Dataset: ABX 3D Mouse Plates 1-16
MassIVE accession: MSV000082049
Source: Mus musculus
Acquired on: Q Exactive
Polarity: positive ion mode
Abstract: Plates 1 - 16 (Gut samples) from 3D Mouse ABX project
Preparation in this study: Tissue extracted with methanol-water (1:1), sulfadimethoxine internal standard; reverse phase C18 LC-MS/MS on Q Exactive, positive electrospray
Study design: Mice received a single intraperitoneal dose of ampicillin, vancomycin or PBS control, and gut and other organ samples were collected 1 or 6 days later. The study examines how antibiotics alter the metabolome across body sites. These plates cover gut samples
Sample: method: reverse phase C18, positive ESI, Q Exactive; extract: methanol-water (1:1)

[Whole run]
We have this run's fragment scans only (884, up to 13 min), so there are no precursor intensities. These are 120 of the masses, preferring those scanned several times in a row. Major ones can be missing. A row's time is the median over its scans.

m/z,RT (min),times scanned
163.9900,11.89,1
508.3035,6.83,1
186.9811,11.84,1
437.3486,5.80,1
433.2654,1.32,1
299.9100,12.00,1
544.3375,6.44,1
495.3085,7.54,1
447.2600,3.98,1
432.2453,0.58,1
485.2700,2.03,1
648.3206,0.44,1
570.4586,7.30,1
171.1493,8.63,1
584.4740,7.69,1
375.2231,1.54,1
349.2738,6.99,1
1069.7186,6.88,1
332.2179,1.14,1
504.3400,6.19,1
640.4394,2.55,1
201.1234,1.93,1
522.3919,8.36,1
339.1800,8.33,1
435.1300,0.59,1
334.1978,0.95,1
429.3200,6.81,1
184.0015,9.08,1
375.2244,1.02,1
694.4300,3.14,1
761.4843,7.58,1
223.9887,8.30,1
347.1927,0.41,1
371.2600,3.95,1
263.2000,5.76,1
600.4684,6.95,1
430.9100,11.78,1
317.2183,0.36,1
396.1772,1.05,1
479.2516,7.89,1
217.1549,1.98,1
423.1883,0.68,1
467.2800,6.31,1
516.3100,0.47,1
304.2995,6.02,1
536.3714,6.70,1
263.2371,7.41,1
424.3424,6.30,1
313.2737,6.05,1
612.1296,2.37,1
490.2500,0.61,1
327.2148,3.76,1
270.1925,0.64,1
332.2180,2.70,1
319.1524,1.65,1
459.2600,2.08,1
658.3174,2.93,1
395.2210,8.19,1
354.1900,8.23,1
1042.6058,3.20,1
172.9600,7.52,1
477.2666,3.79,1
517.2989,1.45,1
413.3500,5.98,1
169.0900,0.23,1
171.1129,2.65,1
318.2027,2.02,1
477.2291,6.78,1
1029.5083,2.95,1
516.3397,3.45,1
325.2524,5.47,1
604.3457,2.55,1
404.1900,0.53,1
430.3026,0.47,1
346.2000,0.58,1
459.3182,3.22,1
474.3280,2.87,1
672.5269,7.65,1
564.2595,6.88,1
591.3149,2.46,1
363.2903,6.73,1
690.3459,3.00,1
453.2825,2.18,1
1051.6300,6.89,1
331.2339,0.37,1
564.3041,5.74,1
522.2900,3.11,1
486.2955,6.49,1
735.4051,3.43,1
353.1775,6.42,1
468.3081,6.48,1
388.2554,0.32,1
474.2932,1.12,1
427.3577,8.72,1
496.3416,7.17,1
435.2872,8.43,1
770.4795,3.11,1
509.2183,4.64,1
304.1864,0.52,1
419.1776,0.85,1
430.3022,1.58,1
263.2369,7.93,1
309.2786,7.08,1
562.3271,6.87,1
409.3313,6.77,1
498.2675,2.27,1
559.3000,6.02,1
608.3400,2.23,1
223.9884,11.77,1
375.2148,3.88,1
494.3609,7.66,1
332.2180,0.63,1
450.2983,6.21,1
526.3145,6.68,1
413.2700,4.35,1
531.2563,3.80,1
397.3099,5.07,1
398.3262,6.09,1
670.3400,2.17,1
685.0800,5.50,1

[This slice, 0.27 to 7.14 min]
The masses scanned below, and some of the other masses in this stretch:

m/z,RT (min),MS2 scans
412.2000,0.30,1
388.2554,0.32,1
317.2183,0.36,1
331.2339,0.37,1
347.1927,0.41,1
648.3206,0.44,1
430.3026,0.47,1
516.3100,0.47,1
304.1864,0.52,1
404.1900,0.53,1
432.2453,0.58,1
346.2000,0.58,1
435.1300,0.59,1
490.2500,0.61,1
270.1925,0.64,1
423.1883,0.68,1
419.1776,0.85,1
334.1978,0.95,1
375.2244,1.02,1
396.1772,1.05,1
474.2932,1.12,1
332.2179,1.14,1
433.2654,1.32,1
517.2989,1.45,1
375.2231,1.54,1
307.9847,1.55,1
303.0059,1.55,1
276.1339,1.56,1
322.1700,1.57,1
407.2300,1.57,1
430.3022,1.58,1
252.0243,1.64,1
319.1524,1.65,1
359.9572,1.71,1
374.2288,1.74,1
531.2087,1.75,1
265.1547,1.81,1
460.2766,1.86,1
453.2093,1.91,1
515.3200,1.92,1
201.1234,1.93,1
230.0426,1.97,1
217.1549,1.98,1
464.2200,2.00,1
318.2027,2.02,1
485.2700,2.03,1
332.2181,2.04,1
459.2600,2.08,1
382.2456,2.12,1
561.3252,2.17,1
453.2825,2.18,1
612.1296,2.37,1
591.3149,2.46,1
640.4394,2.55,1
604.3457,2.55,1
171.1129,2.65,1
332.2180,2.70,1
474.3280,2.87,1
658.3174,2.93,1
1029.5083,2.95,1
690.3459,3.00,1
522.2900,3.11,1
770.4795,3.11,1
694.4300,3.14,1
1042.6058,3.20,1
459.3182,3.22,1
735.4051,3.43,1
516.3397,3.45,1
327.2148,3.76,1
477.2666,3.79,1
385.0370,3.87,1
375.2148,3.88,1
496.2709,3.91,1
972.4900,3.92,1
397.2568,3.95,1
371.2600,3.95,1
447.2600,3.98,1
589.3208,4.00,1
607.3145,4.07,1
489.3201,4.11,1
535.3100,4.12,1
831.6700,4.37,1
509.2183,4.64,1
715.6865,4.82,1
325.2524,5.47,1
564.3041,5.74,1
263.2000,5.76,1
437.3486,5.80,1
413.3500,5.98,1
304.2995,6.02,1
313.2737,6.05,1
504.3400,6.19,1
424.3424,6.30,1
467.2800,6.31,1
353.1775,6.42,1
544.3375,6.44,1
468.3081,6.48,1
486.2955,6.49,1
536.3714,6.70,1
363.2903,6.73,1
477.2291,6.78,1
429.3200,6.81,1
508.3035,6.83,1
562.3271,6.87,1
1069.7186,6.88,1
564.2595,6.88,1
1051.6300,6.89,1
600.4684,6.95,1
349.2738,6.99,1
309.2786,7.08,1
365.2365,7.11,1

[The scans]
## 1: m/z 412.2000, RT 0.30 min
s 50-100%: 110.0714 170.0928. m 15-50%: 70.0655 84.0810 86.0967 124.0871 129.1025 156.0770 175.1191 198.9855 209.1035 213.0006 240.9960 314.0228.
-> Fragments with one fitting formula: 170.0928 C7H12N3O2+, 156.0770 C6H10N3O2+, 129.1025 C6H13N2O+, 124.0871 C6H10N3+, 110.0714 C5H8N3+, 86.0967 C5H12N+, 84.0810 C5H10N+, 70.0655 C4H8N+. Often a marker: 110.0714 (histidine immonium), 86.0967 (leucine or isoleucine immonium), 84.0810 (lysine or pipecolate immonium); isomers are possible. Formula: undetermined. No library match.

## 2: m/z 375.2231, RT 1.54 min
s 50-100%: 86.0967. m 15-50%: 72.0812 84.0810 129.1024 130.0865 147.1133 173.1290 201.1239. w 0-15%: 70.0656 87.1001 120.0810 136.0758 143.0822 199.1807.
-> Likely formula C16H30N4O6 ([M+H]+, ion C16H31N4O6+). Likely class: Polypeptides.
Peak formulas, by exact mass:
- 70.0656 C4H8N+
- 72.0812 C4H10N+
- 84.0810 C5H10N+
- 86.0967 C5H12N+
- 120.0810 C8H10N+
- 129.1024 C6H13N2O+
- 130.0865 C6H12NO2+
- 136.0758 C8H10NO+
- 143.0822 C6H11N2O2+
- 147.1133 C6H15N2O2+
- 173.1290 C8H17N2O2+
- 199.1807 C11H23N2O+
- 201.1239 C9H17N2O3+

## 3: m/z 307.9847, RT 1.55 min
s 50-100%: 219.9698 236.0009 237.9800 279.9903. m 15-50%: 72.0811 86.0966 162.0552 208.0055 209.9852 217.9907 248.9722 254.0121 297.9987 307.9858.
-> Likely iron adduct ion: FeC11H10NO6+.

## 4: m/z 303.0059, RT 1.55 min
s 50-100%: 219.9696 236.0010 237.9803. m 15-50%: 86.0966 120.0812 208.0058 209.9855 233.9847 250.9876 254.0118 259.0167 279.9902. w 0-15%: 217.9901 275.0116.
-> Likely iron adduct ion: FeC12H11N2O4+.

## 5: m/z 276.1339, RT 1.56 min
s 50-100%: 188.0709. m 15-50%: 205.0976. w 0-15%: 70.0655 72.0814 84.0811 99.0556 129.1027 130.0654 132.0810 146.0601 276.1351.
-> [M+H]+ of C14H17N3O3; probably Alanyl-tryptophan, CC(N)C(=O)NC(Cc1c[nH]c2ccccc12)C(=O)O or a near isomer. Likely class: Carboxylic acids and derivatives.
Peak formulas, by exact mass:
- 70.0655 C4H8N+
- 99.0556 C4H7N2O+
- 132.0810 C9H10N+
- 146.0601 C9H8NO+
- 188.0709 C11H10NO2+ (C3H8N2O lost)
- 205.0976 C11H13N2O2+ (C3H5NO lost)
- 276.1351 precursor

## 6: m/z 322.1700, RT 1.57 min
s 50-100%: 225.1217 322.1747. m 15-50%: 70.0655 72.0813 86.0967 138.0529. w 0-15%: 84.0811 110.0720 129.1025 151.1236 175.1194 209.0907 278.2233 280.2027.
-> Fragments with one fitting formula: 151.1236 C9H15N2+, 129.1025 C6H13N2O+, 86.0967 C5H12N+, 84.0811 C5H10N+, 72.0813 C4H10N+, 70.0655 C4H8N+. Often a marker: 86.0967 (leucine or isoleucine immonium), 70.0655 (proline immonium); isomers are possible. Formula: undetermined. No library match.

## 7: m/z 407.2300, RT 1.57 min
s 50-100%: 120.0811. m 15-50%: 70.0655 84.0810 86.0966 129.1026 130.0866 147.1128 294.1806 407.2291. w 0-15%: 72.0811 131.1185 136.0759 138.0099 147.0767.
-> Likely formula C20H30N4O5 ([M+H]+, ion C20H31N4O5+). Likely class: Polypeptides.
Ranked candidates for C20H30N4O5 [M+H]+:
- CC(=O)NC(C)C(=O)NC(Cc1ccccc1)C(=O)NC(CCCCN)C(=O)O (in silico), p=0.22
- something else, p=0.78
Peak formulas, by exact mass:
- 70.0655 C4H8N+
- 72.0811 C4H10N+
- 84.0810 C5H10N+
- 86.0966 C5H12N+
- 120.0811 C8H10N+
- 129.1026 C6H13N2O+
- 130.0866 C6H12NO2+
- 131.1185 C6H15N2O+
- 136.0759 C8H10NO+
- 147.0767 C5H11N2O3+
- 147.1128 C6H15N2O2+
- 294.1806 C15H24N3O3+
- 407.2291 precursor

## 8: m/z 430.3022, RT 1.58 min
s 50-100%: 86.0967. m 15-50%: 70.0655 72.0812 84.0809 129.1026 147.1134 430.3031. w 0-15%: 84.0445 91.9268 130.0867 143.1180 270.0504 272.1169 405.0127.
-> Likely formula C20H39N5O5 ([M+H]+, ion C20H40N5O5+).
Peak formulas, by exact mass:
- 70.0655 C4H8N+
- 72.0812 C4H10N+
- 84.0445 C4H6NO+
- 84.0809 C5H10N+
- 86.0967 C5H12N+
- 129.1026 C6H13N2O+
- 130.0867 C6H12NO2+
- 143.1180 C7H15N2O+
- 147.1134 C6H15N2O2+
- 430.3031 precursor

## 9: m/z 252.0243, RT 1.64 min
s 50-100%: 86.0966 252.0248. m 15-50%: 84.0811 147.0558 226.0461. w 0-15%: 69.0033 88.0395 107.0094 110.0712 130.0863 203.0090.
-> Fragments with one fitting formula: 88.0395 C3H6NO2+. Formula: undetermined. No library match.

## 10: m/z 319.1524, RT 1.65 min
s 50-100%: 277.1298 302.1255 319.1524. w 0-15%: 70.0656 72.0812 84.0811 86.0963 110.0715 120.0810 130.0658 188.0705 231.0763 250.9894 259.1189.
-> Ion formula probably C14H19N6O3+. This scan alone may not settle the call.
Peak formulas, by exact mass:
- 70.0656 C4H8N+
- 72.0812 C4H10N+
- 84.0811 C5H10N+
- 86.0963 C5H12N+
- 110.0715 C5H8N3+
- 120.0810 C8H10N+
- 130.0658 C9H8N+
- 188.0705 C11H10NO2+
- 231.0763 C12H11N2O3+ (C2H8N4 lost)
- 259.1189 C13H15N4O2+ (CH4N2O lost)
- 277.1298 C13H17N4O3+ (CH2N2 lost)
- 302.1255 C14H16N5O3+ (NH3 lost)
- 319.1524 precursor

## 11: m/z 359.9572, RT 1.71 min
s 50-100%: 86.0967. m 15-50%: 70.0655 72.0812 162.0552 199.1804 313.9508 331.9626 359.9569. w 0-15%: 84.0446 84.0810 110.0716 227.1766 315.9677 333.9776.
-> Precursor loses CO to 331.9626. Fragments with one fitting formula: 110.0716 C5H8N3+, 86.0967 C5H12N+, 84.0810 C5H10N+, 84.0446 C4H6NO+, 72.0812 C4H10N+, 70.0655 C4H8N+. Often a marker: 86.0967 (leucine or isoleucine immonium), 70.0655 (proline immonium); isomers are possible. Formula: undetermined. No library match.

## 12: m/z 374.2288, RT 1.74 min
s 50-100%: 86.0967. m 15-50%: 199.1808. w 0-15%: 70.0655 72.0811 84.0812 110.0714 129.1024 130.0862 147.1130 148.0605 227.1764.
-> Tentatively Ile-Ile-Glu, CCC(C)C(N)C(=O)NC(C(=O)NC(CCC(=O)O)C(=O)O)C(C)CC or a related isomer (C17H31N3O6, [M+H]+).
Ranked candidates for C17H31N3O6 [M+H]+:
- Ile-Ile-Glu, CCC(C)C(N)C(=O)NC(C(=O)NC(CCC(=O)O)C(=O)O)C(C)CC, p=0.16
- Leu-Leu-Glu, CC(C)CC(N)C(=O)NC(CC(C)C)C(=O)NC(CCC(=O)O)C(=O)O, p=0.10
- Ile-Leu-Glu, CCC(C)C(N)C(=O)NC(CC(C)C)C(=O)NC(CCC(=O)O)C(=O)O, p=0.07
- Leu-Ile-Glu, CCC(C)C(NC(=O)C(N)CC(C)C)C(=O)NC(CCC(=O)O)C(=O)O, p=0.05
- something else, p=0.62
Peak formulas, by exact mass:
- 70.0655 C4H8N+
- 72.0811 C4H10N+
- 84.0812 C5H10N+
- 86.0967 C5H12N+
- 110.0714 C5H8N3+
- 129.1024 C6H13N2O+
- 147.1130 C6H15N2O2+
- 148.0605 C5H10NO4+
- 199.1808 C11H23N2O+
- 227.1764 C12H23N2O2+

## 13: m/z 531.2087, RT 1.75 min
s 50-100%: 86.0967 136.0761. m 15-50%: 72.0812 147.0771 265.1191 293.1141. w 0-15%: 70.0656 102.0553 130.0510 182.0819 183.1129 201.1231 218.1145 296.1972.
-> Likely formula C25H30N4O9 ([M+H]+, ion C25H31N4O9+).
Ranked candidates for C25H30N4O9 [M+H]+:
- NC(Cc1ccc(O)cc1)C(=O)NC(CCC(=O)O)C(=O)NCC(=O)NC(Cc1ccc(O)cc1)C(=O)O (in silico), p=0.21
- something else, p=0.79
Peak formulas, by exact mass:
- 70.0656 C4H8N+
- 72.0812 C4H10N+
- 86.0967 C5H12N+
- 102.0553 C4H8NO2+
- 130.0510 C5H8NO3+
- 136.0761 C8H10NO+
- 147.0771 C5H11N2O3+
- 182.0819 C9H12NO3+
- 183.1129 C9H15N2O2+
- 201.1231 C9H17N2O3+
- 218.1145 C8H16N3O4+
- 265.1191 C13H17N2O4+
- 293.1141 C14H17N2O5+
- 296.1972 C15H26N3O3+

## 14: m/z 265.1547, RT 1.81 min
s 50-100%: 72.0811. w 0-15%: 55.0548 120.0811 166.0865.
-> [M+H]+ of C14H20N2O3; probably Valylphenylalanine, CC(C)C(N)C(=O)NC(Cc1ccccc1)C(=O)O or a near isomer. Likely class: Carboxylic acids and derivatives.
Peak formulas, by exact mass:
- 55.0548 C4H7+
- 72.0811 C4H10N+
- 120.0811 C8H10N+
- 166.0865 C9H12NO2+ (C5H9NO lost)

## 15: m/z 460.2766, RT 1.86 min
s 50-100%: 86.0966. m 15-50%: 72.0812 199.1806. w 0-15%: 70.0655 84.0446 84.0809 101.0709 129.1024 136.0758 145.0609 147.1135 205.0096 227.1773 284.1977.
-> Likely formula C20H37N5O7 ([M+H]+, ion C20H38N5O7+).
Peak formulas, by exact mass:
- 70.0655 C4H8N+
- 72.0812 C4H10N+
- 84.0446 C4H6NO+
- 84.0809 C5H10N+
- 86.0966 C5H12N+
- 129.1024 C6H13N2O+
- 136.0758 C8H10NO+
- 145.0609 C5H9N2O3+
- 199.1806 C11H23N2O+
- 284.1977 C14H26N3O3+

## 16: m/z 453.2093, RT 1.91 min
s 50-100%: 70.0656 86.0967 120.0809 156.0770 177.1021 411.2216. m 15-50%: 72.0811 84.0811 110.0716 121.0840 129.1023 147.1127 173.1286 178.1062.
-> Ion formula probably C19H29N6O7+. Another ion of the same compound would help confirm this.
Peak formulas, by exact mass:
- 70.0656 C4H8N+
- 72.0811 C4H10N+
- 84.0811 C5H10N+
- 86.0967 C5H12N+
- 110.0716 C5H8N3+
- 120.0809 C8H10N+
- 129.1023 C6H13N2O+
- 147.1127 C6H15N2O2+
- 156.0770 C6H10N3O2+
- 173.1286 C8H17N2O2+
- 177.1021 C10H13N2O+

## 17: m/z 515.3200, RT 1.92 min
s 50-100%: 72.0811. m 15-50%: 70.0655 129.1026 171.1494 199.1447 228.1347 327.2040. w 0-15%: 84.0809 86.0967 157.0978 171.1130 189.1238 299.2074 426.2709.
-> Likely formula C23H42N6O7 ([M+H]+, ion C23H43N6O7+). Likely class: Carboxylic acids and derivatives.
Ranked candidates for C23H42N6O7 [M+H]+:
- CC(NC(=O)C(NC(=O)C(C)NC(=O)CNC(=O)C(NC(=O)C(N)C(C)C)C(C)C)C(C)C)C(=O)O (in silico), p=0.13
- something else, p=0.87
Peak formulas, by exact mass:
- 70.0655 C4H8N+
- 72.0811 C4H10N+
- 84.0809 C5H10N+
- 86.0967 C5H12N+
- 129.1026 C6H13N2O+
- 157.0978 C7H13N2O2+
- 171.1130 C8H15N2O2+
- 171.1494 C9H19N2O+
- 199.1447 C10H19N2O2+
- 228.1347 C10H18N3O3+
- 299.2074 C14H27N4O3+
- 327.2040 C15H27N4O4+

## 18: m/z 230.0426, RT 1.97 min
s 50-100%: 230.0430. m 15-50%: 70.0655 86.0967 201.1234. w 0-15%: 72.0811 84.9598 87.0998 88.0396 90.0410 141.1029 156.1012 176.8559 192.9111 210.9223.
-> Ion formula probably C10H9NNaO4+. Another ion of the same compound would help confirm this.

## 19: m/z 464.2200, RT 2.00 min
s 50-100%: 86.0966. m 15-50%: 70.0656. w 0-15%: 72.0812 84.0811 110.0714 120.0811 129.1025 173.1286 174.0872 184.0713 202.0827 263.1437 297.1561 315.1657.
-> Likely formula C18H33N5O7S ([M+H]+, ion C18H34N5O7S+).
Ranked candidates for C18H33N5O7S [M+H]+:
- CCC(C)C(NC(=O)C(CO)NC(=O)C(N)CC(N)=O)C(=O)NC(CCSC)C(=O)O (in silico), p=0.10
- CSCCC(NC(=O)C(CC(C)C)NC(=O)C(CO)NC(=O)C(N)CC(N)=O)C(=O)O (in silico), p=0.06
- something else, p=0.84
Peak formulas, by exact mass:
- 70.0656 C4H8N+
- 72.0812 C4H10N+
- 84.0811 C5H10N+
- 86.0966 C5H12N+
- 110.0714 C5H8N3+
- 120.0811 C8H10N+
- 129.1025 C6H13N2O+
- 173.1286 C8H17N2O2+
- 174.0872 C6H12N3O3+
- 184.0713 C7H10N3O3+
- 202.0827 C7H12N3O4+
- 263.1437 C11H23N2O3S+
- 297.1561 C13H21N4O4+
- 315.1657 C13H23N4O5+

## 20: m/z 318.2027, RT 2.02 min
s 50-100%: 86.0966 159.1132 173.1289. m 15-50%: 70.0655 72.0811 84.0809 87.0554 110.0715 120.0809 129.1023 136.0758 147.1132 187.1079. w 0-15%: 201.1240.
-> Likely formula C14H27N3O5 ([M+H]+, ion C14H28N3O5+). Likely class: Carboxylic acids and derivatives.
Ranked candidates for C14H27N3O5 [M+H]+:
- Ser-Val-Ile, CCC(C)C(NC(=O)C(NC(=O)C(N)CO)C(C)C)C(=O)O, p=0.20
- Ser-Val-Leu, CC(C)CC(NC(=O)C(NC(=O)C(N)CO)C(C)C)C(=O)O, p=0.15
- Ser-Leu-Val, CC(C)CC(NC(=O)C(N)CO)C(=O)NC(C(=O)O)C(C)C, p=0.07
- something else, p=0.58
Peak formulas, by exact mass:
- 70.0655 C4H8N+
- 72.0811 C4H10N+
- 84.0809 C5H10N+
- 86.0966 C5H12N+
- 87.0554 C3H7N2O+
- 110.0715 C5H8N3+
- 120.0809 C8H10N+
- 129.1023 C6H13N2O+
- 136.0758 C8H10NO+
- 147.1132 C6H15N2O2+
- 159.1132 C7H15N2O2+
- 173.1289 C8H17N2O2+
- 187.1079 C8H15N2O3+
- 201.1240 C9H17N2O3+

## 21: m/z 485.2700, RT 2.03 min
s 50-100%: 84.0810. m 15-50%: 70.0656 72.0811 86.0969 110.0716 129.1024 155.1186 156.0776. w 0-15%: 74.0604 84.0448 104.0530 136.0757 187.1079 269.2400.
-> Ion formula probably C21H37N6O7+. This scan alone may not settle the call.
Peak formulas, by exact mass:
- 70.0656 C4H8N+
- 72.0811 C4H10N+
- 74.0604 C3H8NO+
- 84.0448 C4H6NO+
- 84.0810 C5H10N+
- 86.0969 C5H12N+
- 110.0716 C5H8N3+
- 129.1024 C6H13N2O+
- 136.0757 C8H10NO+
- 155.1186 C8H15N2O+
- 156.0776 C6H10N3O2+
- 187.1079 C8H15N2O3+

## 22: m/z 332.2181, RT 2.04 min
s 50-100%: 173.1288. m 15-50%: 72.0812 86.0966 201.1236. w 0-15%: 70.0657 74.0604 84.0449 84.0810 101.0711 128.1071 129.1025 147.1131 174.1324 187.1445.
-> Likely formula C15H29N3O5 ([M+H]+, ion C15H30N3O5+).
Ranked candidates for C15H29N3O5 [M+H]+:
- Thr-Val-Leu, CC(C)CC(NC(=O)C(NC(=O)C(N)C(C)O)C(C)C)C(=O)O, p=0.20
- Thr-Val-Ile, CCC(C)C(NC(=O)C(NC(=O)C(N)C(C)O)C(C)C)C(=O)O, p=0.14
- something else, p=0.66
Peak formulas, by exact mass:
- 70.0657 C4H8N+
- 72.0812 C4H10N+
- 74.0604 C3H8NO+
- 84.0449 C4H6NO+
- 84.0810 C5H10N+
- 86.0966 C5H12N+
- 101.0711 C4H9N2O+
- 128.1071 C7H14NO+
- 129.1025 C6H13N2O+
- 173.1288 C8H17N2O2+
- 187.1445 C9H19N2O2+
- 201.1236 C9H17N2O3+

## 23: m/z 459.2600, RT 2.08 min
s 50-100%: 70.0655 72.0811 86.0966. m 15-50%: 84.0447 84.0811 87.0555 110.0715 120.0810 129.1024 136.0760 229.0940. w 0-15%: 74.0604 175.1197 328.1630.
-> Ion formula probably C24H35N4O5+. The call may need more than this one scan.
Ranked candidates for C24H34N4O5 [M+H]+:
- CC(C)C(N)C(=O)N1CCCC1C(=O)N1CCCC1C(=O)NC(Cc1ccccc1)C(=O)O (in silico), p=0.14
- something else, p=0.86
Peak formulas, by exact mass:
- 70.0655 C4H8N+
- 72.0811 C4H10N+
- 74.0604 C3H8NO+
- 84.0447 C4H6NO+
- 84.0811 C5H10N+
- 86.0966 C5H12N+
- 87.0555 C3H7N2O+
- 110.0715 C5H8N3+
- 120.0810 C8H10N+
- 129.1024 C6H13N2O+
- 136.0760 C8H10NO+
- 175.1197 C6H15N4O2+
- 229.0940 C8H13N4O4+

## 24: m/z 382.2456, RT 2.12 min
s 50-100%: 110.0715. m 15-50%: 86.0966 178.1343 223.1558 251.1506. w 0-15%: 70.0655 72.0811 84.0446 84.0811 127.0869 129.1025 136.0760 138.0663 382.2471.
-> Tentatively CCC(C)C(NC(=O)C(Cc1cnc[nH]1)NC(=O)C(N)CC(C)C)C(=O)O or a related isomer (C18H31N5O4, [M+H]+). Likely class: Polypeptides.
Peak formulas, by exact mass:
- 70.0655 C4H8N+
- 72.0811 C4H10N+
- 84.0446 C4H6NO+
- 84.0811 C5H10N+
- 86.0966 C5H12N+
- 110.0715 C5H8N3+
- 127.0869 C6H11N2O+
- 129.1025 C6H13N2O+
- 136.0760 C8H10NO+
- 138.0663 C6H8N3O+
- 178.1343 C10H16N3+
- 223.1558 C11H19N4O+
- 251.1506 C12H19N4O2+
- 382.2471 precursor

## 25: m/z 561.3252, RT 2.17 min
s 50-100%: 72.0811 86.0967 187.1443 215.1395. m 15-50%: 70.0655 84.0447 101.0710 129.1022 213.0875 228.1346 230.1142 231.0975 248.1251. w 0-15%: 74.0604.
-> Likely formula C24H44N6O9 ([M+H]+, ion C24H45N6O9+).
Peak formulas, by exact mass:
- 70.0655 C4H8N+
- 72.0811 C4H10N+
- 74.0604 C3H8NO+
- 84.0447 C4H6NO+
- 86.0967 C5H12N+
- 101.0710 C4H9N2O+
- 129.1022 C6H13N2O+
- 187.1443 C9H19N2O2+
- 213.0875 C9H13N2O4+
- 215.1395 C10H19N2O3+
- 228.1346 C10H18N3O3+
- 230.1142 C9H16N3O4+
- 231.0975 C9H15N2O5+
- 248.1251 C9H18N3O5+

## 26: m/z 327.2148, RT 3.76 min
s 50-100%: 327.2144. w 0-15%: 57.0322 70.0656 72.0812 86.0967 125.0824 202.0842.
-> Fragments with one fitting formula: 125.0824 C5H9N4+, 86.0967 C5H12N+, 72.0812 C4H10N+, 70.0656 C4H8N+. Often a marker: 86.0967 (leucine or isoleucine immonium), 70.0656 (proline immonium); isomers are possible. Formula: undetermined. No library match.

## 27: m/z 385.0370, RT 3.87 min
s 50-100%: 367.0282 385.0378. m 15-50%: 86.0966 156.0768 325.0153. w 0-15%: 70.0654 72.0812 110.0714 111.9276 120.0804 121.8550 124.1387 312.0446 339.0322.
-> Precursor loses H2O to 367.0282, CH2O2 to 339.0322, C2H4O2 to 325.0153. Fragments with one fitting formula: 156.0768 C6H10N3O2+, 110.0714 C5H8N3+, 86.0966 C5H12N+, 72.0812 C4H10N+, 70.0654 C4H8N+. Often a marker: 86.0966 (leucine or isoleucine immonium); isomers are possible. Candidate ion formulas, none certain: C11H17N2O9S2+, score 0.21. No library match.

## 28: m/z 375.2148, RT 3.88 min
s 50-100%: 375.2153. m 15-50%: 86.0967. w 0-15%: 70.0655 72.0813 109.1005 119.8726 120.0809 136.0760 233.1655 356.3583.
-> Fragments with one fitting formula: 136.0760 C8H10NO+, 120.0809 C8H10N+, 86.0967 C5H12N+, 72.0813 C4H10N+, 70.0655 C4H8N+. Often a marker: 136.0760 (tyrosine immonium), 120.0809 (phenylalanine immonium), 86.0967 (leucine or isoleucine immonium); isomers are possible. Formula: undetermined. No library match.

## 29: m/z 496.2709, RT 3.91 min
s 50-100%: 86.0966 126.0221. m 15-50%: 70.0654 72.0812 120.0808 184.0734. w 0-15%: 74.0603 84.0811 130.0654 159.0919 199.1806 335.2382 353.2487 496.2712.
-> Ion formula probably C26H42NO6S+. This scan alone may not settle the call.
Peak formulas, by exact mass:
- 70.0654 C4H8N+
- 72.0812 C4H10N+
- 74.0603 C3H8NO+
- 84.0811 C5H10N+
- 86.0966 C5H12N+
- 120.0808 C8H10N+
- 126.0221 C2H8NO3S+
- 130.0654 C9H8N+
- 335.2382 C24H31O+
- 353.2487 C24H33O2+
- 496.2712 precursor

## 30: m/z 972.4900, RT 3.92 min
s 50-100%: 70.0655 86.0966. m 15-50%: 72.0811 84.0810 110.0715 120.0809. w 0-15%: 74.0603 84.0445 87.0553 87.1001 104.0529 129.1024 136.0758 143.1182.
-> Ion formula probably C50H67N8O12+. What was isolated is the M+1 isotope of that ion.

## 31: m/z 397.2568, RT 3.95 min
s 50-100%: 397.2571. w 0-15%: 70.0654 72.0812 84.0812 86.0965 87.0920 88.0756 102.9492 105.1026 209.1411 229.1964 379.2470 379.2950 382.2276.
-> Precursor loses H2O to 379.2470. Fragments with one fitting formula: 105.1026 C4H13N2O+, 88.0756 C4H10NO+, 87.0920 C4H11N2+, 86.0965 C5H12N+, 84.0812 C5H10N+, 72.0812 C4H10N+, 70.0654 C4H8N+. Often a marker: 86.0965 (leucine or isoleucine immonium), 84.0812 (lysine or pipecolate immonium), 70.0654 (proline immonium); isomers are possible. Formula: undetermined. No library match.

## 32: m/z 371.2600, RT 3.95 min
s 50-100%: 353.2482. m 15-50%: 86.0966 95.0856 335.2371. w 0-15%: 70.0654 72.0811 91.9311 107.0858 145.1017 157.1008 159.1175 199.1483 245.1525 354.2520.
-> Fragments with one fitting formula: 159.1175 C12H15+, 157.1008 C12H13+, 145.1017 C11H13+, 107.0858 C8H11+, 95.0856 C7H11+, 86.0966 C5H12N+, 72.0811 C4H10N+, 70.0654 C4H8N+. Often a marker: 86.0966 (leucine or isoleucine immonium); isomers are possible. Formula: undetermined. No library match.

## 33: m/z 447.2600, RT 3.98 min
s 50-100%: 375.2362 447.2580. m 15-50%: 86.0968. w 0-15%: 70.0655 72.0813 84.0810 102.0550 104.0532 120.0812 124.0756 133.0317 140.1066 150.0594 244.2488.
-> Fragments with one fitting formula: 124.0756 C7H10NO+, 120.0812 C8H10N+, 102.0550 C4H8NO2+, 86.0968 C5H12N+, 84.0810 C5H10N+, 72.0813 C4H10N+, 70.0655 C4H8N+. Often a marker: 86.0968 (leucine or isoleucine immonium), 70.0655 (proline immonium); isomers are possible. Formula: undetermined. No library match.

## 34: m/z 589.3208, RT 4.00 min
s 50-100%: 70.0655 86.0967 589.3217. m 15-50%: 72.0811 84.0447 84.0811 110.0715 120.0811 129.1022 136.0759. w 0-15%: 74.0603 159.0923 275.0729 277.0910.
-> Fragments with one fitting formula: 159.0923 C10H11N2+, 136.0759 C8H10NO+, 129.1022 C6H13N2O+, 120.0811 C8H10N+, 110.0715 C5H8N3+, 86.0967 C5H12N+, 84.0811 C5H10N+, 84.0447 C4H6NO+, 74.0603 C3H8NO+, 72.0811 C4H10N+, 70.0655 C4H8N+. Often a marker: 136.0759 (tyrosine immonium), 120.0811 (phenylalanine immonium), 110.0715 (histidine immonium); isomers are possible. Formula: undetermined. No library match.

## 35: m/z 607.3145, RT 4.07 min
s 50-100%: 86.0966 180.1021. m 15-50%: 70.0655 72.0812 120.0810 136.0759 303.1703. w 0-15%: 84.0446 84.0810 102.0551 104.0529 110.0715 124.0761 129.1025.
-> Ion formula probably C33H43N4O7+. Likely class: Tetrapyrroles and derivatives. This scan alone may not settle the call.
Peak formulas, by exact mass:
- 70.0655 C4H8N+
- 72.0812 C4H10N+
- 84.0446 C4H6NO+
- 84.0810 C5H10N+
- 86.0966 C5H12N+
- 102.0551 C4H8NO2+
- 110.0715 C5H8N3+
- 120.0810 C8H10N+
- 124.0761 C7H10NO+
- 129.1025 C6H13N2O+
- 136.0759 C8H10NO+
- 180.1021 C10H14NO2+
- 303.1703 C17H23N2O3+

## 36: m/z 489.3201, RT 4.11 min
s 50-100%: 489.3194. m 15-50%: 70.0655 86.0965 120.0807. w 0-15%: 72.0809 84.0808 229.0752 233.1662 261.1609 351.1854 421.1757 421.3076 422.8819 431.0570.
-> Fragments with one fitting formula: 120.0807 C8H10N+, 86.0965 C5H12N+, 84.0808 C5H10N+, 72.0809 C4H10N+, 70.0655 C4H8N+. Often a marker: 120.0807 (phenylalanine immonium), 86.0965 (leucine or isoleucine immonium), 84.0808 (lysine or pipecolate immonium); isomers are possible. Formula: undetermined. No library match.

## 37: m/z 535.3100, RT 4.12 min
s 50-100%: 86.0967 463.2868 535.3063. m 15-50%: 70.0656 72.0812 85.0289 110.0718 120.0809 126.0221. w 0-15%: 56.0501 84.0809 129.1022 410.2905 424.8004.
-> Fragments with one fitting formula: 129.1022 C6H13N2O+, 120.0809 C8H10N+, 110.0718 C5H8N3+, 86.0967 C5H12N+, 85.0289 C4H5O2+, 84.0809 C5H10N+, 72.0812 C4H10N+, 70.0656 C4H8N+, 56.0501 C3H6N+. Often a marker: 120.0809 (phenylalanine immonium), 110.0718 (histidine immonium), 86.0967 (leucine or isoleucine immonium); isomers are possible. Formula: undetermined. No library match.

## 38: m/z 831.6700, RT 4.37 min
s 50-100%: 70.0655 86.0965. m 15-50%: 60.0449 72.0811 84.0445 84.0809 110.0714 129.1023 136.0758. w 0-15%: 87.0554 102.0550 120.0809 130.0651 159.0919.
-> Fragments with one fitting formula: 159.0919 C10H11N2+, 136.0758 C8H10NO+, 130.0651 C9H8N+, 129.1023 C6H13N2O+, 120.0809 C8H10N+, 110.0714 C5H8N3+, 102.0550 C4H8NO2+, 87.0554 C3H7N2O+, 86.0965 C5H12N+, 84.0809 C5H10N+, 84.0445 C4H6NO+, 72.0811 C4H10N+, 70.0655 C4H8N+, 60.0449 C2H6NO+. Often a marker: 136.0758 (tyrosine immonium), 110.0714 (histidine immonium), 86.0965 (leucine or isoleucine immonium); isomers are possible. Formula: undetermined. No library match.

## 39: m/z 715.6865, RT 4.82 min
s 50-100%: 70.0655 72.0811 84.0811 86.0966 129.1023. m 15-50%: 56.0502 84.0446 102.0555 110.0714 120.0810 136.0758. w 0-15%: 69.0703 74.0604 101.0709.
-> Fragments with one fitting formula: 136.0758 C8H10NO+, 129.1023 C6H13N2O+, 120.0810 C8H10N+, 110.0714 C5H8N3+, 102.0555 C4H8NO2+, 101.0709 C4H9N2O+, 86.0966 C5H12N+, 84.0811 C5H10N+, 84.0446 C4H6NO+, 74.0604 C3H8NO+, 72.0811 C4H10N+, 70.0655 C4H8N+, 69.0703 C5H9+, 56.0502 C3H6N+. Often a marker: 136.0758 (tyrosine immonium), 120.0810 (phenylalanine immonium), 110.0714 (histidine immonium); isomers are possible. Candidate ion formulas, none certain: C50H87N2+, score 0.40. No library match.

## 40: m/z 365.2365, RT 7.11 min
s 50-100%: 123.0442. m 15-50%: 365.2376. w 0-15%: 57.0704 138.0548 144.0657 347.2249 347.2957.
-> Fragments with one fitting formula: 144.0657 C6H10NO3+, 123.0442 C7H7O2+. Formula: undetermined. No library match.

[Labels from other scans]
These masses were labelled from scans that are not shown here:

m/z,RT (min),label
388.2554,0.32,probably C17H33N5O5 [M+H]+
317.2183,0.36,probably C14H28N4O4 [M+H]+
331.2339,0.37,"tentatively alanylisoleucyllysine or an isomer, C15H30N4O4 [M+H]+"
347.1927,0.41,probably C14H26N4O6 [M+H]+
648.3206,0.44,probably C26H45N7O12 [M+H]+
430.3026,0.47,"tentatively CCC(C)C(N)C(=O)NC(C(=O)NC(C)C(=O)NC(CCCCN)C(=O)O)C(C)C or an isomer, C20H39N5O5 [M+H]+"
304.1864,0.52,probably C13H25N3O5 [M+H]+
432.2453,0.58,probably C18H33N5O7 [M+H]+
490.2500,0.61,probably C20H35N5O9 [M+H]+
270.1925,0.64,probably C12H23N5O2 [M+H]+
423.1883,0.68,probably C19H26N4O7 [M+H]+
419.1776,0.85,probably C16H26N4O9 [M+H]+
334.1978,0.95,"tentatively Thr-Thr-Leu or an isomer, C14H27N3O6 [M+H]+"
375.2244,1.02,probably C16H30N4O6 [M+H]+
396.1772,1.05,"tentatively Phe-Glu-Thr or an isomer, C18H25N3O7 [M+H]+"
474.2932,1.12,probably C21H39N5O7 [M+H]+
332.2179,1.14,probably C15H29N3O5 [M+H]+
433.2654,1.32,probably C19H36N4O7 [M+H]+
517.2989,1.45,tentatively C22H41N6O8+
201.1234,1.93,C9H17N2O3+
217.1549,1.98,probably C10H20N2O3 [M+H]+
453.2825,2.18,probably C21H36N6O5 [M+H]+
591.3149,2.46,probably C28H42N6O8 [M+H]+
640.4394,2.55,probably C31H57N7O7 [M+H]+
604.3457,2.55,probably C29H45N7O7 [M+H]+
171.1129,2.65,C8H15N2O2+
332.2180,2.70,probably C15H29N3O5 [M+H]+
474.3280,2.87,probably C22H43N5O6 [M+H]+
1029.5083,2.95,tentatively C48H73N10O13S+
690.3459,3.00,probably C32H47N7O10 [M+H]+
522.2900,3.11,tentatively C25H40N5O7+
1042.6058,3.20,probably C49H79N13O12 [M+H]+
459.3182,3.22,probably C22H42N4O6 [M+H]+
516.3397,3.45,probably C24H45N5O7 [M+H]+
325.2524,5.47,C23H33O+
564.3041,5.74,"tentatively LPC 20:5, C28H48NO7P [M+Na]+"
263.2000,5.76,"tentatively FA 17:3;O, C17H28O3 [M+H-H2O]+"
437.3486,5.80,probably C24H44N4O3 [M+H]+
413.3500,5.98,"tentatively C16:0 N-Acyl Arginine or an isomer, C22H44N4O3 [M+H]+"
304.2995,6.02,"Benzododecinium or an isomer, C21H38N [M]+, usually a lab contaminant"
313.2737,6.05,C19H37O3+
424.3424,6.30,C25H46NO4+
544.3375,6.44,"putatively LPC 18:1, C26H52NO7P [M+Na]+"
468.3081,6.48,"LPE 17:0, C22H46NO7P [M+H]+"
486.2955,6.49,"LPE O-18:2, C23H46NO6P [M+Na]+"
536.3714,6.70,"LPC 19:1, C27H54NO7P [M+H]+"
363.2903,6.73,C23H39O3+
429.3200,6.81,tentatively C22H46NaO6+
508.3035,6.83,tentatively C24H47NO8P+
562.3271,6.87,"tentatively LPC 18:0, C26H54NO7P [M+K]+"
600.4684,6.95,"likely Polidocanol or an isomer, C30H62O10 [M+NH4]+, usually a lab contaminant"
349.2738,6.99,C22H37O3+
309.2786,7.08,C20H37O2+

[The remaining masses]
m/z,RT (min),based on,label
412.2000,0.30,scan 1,unassigned
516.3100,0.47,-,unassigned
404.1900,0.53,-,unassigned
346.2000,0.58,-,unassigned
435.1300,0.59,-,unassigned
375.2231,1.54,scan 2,probably C16H30N4O6 [M+H]+
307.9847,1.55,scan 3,probably an iron adduct ion
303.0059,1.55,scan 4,probably an iron adduct ion
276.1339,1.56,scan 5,"likely Alanyl-tryptophan or an isomer, C14H17N3O3 [M+H]+"
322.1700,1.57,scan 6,unassigned
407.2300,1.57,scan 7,probably C20H30N4O5 [M+H]+
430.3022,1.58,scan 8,probably C20H39N5O5 [M+H]+
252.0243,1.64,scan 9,unassigned
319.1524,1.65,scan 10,tentatively C14H19N6O3+
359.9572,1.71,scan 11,unassigned
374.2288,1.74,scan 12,"tentatively Ile-Ile-Glu or an isomer, C17H31N3O6 [M+H]+"
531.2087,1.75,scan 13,probably C25H30N4O9 [M+H]+
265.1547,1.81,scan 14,"likely Valylphenylalanine or an isomer, C14H20N2O3 [M+H]+"
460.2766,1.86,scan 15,probably C20H37N5O7 [M+H]+
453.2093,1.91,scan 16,tentatively C19H29N6O7+
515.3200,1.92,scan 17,probably C23H42N6O7 [M+H]+
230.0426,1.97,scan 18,tentatively C10H9NNaO4+
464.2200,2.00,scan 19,probably C18H33N5O7S [M+H]+
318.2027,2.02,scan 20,probably C14H27N3O5 [M+H]+
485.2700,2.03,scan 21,tentatively C21H37N6O7+
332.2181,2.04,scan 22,probably C15H29N3O5 [M+H]+
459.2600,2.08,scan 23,tentatively C24H35N4O5+
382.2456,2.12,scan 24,"tentatively CCC(C)C(NC(=O)C(Cc1cnc[nH]1)NC(=O)C(N)CC(C)C)C(=O)O or an isomer, C18H31N5O4 [M+H]+"
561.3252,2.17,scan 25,probably C24H44N6O9 [M+H]+
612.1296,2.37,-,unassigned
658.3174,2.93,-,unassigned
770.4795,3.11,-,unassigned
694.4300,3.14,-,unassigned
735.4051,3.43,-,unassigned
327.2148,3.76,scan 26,unassigned
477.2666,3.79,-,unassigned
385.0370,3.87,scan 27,unassigned
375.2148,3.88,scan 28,unassigned
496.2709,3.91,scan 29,tentatively C26H42NO6S+
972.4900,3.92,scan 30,perhaps an isotope peak of C50H67N8O12+
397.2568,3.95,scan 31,unassigned
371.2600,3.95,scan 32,unassigned
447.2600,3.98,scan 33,unassigned
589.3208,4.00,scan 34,unassigned
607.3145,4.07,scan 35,tentatively C33H43N4O7+
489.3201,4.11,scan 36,unassigned
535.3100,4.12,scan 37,unassigned
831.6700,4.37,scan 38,unassigned
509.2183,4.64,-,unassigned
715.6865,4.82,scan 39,unassigned
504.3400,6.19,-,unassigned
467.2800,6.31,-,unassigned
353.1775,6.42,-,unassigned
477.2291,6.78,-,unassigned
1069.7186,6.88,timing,probably [2M+Na]+ of the molecule that gives 562.3271 (tentatively LPC 18:0)
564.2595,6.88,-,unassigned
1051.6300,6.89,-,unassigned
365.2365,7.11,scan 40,unassigned

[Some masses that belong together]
- At 6.87 min, 2 masses probably come from one molecule, tentatively LPC 18:0 (C26H54NO7P): 562.3271 [M+K]+ and 1069.7186 [2M+Na]+.